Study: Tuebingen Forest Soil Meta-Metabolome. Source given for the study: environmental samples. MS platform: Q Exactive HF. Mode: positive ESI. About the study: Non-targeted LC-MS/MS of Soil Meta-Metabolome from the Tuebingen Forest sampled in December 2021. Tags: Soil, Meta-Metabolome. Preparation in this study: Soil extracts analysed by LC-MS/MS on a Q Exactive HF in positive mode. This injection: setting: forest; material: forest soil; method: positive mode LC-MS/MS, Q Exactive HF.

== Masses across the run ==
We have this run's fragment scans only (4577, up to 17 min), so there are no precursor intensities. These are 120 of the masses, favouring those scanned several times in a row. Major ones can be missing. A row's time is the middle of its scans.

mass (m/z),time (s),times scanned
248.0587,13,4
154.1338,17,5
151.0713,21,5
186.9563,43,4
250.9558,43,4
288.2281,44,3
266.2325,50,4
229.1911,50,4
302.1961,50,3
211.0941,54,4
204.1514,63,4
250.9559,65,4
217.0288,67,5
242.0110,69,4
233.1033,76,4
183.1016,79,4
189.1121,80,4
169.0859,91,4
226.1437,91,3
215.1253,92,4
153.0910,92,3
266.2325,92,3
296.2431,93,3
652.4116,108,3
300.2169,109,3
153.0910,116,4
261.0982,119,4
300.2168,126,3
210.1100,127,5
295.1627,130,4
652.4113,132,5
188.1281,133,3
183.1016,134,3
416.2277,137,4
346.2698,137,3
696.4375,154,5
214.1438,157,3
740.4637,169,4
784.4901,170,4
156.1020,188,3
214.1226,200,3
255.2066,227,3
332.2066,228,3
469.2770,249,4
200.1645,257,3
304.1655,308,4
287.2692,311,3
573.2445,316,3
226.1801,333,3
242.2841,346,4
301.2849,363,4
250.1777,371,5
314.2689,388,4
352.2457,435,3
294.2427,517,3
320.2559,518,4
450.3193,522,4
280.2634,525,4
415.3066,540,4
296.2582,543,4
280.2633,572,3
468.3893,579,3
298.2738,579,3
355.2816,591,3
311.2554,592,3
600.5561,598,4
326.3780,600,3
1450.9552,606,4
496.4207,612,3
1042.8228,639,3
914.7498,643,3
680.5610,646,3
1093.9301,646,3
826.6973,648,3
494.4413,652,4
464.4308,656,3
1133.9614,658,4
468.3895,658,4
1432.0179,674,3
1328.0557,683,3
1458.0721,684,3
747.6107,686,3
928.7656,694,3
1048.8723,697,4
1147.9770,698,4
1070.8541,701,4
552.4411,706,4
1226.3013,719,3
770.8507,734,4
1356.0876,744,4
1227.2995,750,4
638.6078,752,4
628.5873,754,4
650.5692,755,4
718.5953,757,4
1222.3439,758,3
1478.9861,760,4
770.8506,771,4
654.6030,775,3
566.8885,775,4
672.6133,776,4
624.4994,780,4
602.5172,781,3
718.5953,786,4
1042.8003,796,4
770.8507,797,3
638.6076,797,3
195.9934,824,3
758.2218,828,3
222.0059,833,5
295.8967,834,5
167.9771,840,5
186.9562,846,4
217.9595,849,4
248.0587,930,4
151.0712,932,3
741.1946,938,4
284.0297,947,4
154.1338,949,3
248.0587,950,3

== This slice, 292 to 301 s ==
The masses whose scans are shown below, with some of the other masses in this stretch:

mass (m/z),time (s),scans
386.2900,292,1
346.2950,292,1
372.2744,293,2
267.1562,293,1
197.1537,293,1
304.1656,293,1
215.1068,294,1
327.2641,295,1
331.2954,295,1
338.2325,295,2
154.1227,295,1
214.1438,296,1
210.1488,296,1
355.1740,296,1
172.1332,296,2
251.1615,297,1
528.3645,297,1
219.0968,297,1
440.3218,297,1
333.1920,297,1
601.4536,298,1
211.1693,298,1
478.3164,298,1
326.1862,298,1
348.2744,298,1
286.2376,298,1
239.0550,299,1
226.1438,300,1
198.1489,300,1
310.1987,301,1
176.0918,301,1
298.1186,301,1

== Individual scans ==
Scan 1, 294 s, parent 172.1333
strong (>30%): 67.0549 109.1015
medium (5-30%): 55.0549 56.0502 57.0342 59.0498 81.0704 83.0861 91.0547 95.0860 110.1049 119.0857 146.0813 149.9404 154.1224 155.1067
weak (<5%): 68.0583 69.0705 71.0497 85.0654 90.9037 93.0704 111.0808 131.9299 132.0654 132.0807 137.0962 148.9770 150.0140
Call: Fragment formulas: 119.0857 C9H11+, 109.1015 C8H13+, 95.0860 C7H11+, 81.0704 C6H9+, 67.0549 C5H7+, 57.0342 C3H5O+. Ion formula C9H18NO2+; adduct and structure open. Estimated probability 1.00.

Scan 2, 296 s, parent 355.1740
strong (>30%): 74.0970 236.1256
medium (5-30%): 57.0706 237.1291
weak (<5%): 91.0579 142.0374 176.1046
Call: Tentative composition C18H27O7+. Another ion of the same compound would help confirm this. Estimated probability 0.54.

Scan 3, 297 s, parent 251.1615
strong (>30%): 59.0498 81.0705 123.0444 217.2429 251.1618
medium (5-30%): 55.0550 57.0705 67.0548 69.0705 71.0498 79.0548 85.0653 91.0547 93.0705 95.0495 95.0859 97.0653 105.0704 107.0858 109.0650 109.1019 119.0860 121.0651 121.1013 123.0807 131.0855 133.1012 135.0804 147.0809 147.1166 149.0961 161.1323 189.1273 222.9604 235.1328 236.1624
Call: Fragments with one fitting formula: 109.1019 C8H13+, 95.0859 C7H11+, 81.0705 C6H9+, 69.0705 C5H9+, 57.0705 C4H9+. Formula: undetermined. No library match.

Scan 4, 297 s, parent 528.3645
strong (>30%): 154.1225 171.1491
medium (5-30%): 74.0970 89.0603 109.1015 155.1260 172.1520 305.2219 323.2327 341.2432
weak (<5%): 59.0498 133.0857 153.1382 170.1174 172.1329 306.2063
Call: Fragments with one fitting formula: 109.1015 C8H13+, 89.0603 C4H9O2+, 74.0970 C4H12N+. Formula: undetermined. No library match.

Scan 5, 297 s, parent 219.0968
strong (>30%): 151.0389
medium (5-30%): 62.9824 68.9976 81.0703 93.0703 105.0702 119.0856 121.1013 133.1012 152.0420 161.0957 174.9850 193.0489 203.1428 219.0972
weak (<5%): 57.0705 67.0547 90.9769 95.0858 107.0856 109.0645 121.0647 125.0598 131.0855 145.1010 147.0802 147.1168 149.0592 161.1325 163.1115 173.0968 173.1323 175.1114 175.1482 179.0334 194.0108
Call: Fragments with one fitting formula: 133.1012 C10H13+, 119.0856 C9H11+, 105.0702 C8H9+, 93.0703 C7H9+, 81.0703 C6H9+. Formula: undetermined. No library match.

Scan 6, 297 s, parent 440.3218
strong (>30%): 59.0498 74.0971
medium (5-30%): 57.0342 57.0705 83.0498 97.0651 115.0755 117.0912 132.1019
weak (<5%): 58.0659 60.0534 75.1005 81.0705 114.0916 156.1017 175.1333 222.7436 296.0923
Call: Fragment formulas: 117.0912 C6H13O2+, 115.0755 C6H11O2+, 59.0498 C3H7O+, 57.0705 C4H9+. Tentative composition C21H46NO8+. Estimated probability 0.61.

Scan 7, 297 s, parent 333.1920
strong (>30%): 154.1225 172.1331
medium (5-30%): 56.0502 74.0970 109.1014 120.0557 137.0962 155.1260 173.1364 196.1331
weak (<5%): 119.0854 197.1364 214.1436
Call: Tentative composition C17H25N4O3+. Another ion of the same compound would help confirm this. Estimated probability 0.57.

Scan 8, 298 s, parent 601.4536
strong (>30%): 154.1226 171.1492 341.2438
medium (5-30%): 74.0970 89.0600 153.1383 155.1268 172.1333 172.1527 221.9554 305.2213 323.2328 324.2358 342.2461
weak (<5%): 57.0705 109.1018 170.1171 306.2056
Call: Fragments with one fitting formula: 172.1333 C9H18NO2+, 89.0600 C4H9O2+, 74.0970 C4H12N+. Formula: undetermined. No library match.

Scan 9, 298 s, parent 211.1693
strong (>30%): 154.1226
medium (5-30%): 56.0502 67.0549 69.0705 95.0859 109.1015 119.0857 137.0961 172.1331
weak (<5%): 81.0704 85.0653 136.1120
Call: Fragments: 137.0961 C9H13O+, 109.1015 C8H13+, 95.0859 C7H11+, 67.0549 C5H7+. Tentative composition C13H23O2+. Some main peaks are unassigned, so the spectrum may be mixed.

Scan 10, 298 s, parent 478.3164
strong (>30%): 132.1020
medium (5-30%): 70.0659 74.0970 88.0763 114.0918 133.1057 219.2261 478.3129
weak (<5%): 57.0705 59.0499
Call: Formula candidates: C27H44NO6+ 0.71. Assuming C27H44NO6+: peaks explained: 132.1020 C6H14NO2+, 114.0918 C6H12NO+, 74.0970 C4H12N+. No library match.

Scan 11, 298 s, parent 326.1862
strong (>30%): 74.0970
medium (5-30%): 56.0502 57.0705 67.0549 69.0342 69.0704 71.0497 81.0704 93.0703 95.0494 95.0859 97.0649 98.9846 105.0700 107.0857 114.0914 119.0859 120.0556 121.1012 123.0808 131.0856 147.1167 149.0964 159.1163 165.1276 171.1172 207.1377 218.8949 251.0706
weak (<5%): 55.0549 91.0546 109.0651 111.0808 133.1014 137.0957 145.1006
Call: Formula candidates: C19H24N3O2+ 0.77. The first would be C19H23N3O2 as [M+H]+. Assuming C19H24N3O2+: fragment formulas: 123.0808 C8H11O+, 74.0970 C4H12N+. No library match.

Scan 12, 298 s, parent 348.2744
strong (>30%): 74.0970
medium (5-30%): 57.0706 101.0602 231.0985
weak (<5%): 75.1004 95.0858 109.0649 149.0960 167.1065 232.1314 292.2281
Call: Assigned product ions: 101.0602 C5H9O2+, 57.0706 C4H9+. Tentative composition C18H38NO5+. Estimated probability 0.85.

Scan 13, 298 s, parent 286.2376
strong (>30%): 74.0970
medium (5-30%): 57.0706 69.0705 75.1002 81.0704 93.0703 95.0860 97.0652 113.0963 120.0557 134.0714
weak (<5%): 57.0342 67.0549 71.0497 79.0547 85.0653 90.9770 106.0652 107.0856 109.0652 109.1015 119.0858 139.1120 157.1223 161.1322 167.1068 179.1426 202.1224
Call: Peaks explained: 113.0963 C7H13O+, 97.0652 C6H9O+, 95.0860 C7H11+, 93.0703 C7H9+, 81.0704 C6H9+, 57.0706 C4H9+. Ion formula C16H32NO3+; adduct and structure open. Estimated probability 1.00.

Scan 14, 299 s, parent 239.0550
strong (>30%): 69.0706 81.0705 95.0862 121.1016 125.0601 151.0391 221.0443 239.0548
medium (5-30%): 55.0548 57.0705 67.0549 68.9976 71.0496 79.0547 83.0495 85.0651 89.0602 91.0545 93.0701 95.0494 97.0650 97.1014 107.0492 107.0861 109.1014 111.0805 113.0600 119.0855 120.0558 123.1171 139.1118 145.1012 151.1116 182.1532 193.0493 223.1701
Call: Mass differences fit H2O to 221.0443, CH2O2 to 193.0493. Fragments: 221.0443 C11H9O5+, 151.0391 C8H7O3+. C11H11O6+; most likely C11H10O6 as [M+H]+. No structure assigned.

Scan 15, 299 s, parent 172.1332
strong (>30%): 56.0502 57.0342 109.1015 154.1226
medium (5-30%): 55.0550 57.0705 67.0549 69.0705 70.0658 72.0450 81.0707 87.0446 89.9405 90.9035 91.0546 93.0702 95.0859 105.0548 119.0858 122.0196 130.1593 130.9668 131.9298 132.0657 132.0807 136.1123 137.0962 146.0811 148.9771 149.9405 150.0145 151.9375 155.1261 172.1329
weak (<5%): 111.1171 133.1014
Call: Mass differences fit H2O to 154.1226, H2O + NH3 to 137.0962. Assigned product ions: 154.1226 C9H16NO+, 109.1015 C8H13+, 57.0342 C3H5O+, 56.0502 C3H6N+. C9H18NO2+; most likely C9H17NO2 as [M+H]+. No structure assigned. Estimated probability 0.78.

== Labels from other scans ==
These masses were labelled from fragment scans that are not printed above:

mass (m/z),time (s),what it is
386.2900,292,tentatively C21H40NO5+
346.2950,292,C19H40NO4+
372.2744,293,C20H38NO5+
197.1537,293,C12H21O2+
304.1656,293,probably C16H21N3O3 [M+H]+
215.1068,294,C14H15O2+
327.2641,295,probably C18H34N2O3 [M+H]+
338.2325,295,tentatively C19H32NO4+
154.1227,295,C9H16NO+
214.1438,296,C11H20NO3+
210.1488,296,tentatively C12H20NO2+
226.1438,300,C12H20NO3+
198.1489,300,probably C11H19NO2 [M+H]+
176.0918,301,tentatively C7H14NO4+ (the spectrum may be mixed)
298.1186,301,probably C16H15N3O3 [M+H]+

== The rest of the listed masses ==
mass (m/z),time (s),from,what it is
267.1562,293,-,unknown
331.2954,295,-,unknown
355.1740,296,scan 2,tentatively C18H27O7+
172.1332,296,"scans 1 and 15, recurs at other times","probably C9H17NO2 [M+H]+ (perhaps background, or a peak's tail)"
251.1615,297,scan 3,unknown
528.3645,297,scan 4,unknown
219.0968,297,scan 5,unknown
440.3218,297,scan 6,tentatively C21H46NO8+
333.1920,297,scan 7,tentatively C17H25N4O3+
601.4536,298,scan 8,unknown
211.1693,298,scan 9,tentatively C13H23O2+ (the spectrum may be mixed)
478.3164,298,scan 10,unknown
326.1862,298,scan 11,unknown
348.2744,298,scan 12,tentatively C18H38NO5+
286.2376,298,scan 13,C16H32NO3+
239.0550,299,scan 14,probably C11H10O6 [M+H]+
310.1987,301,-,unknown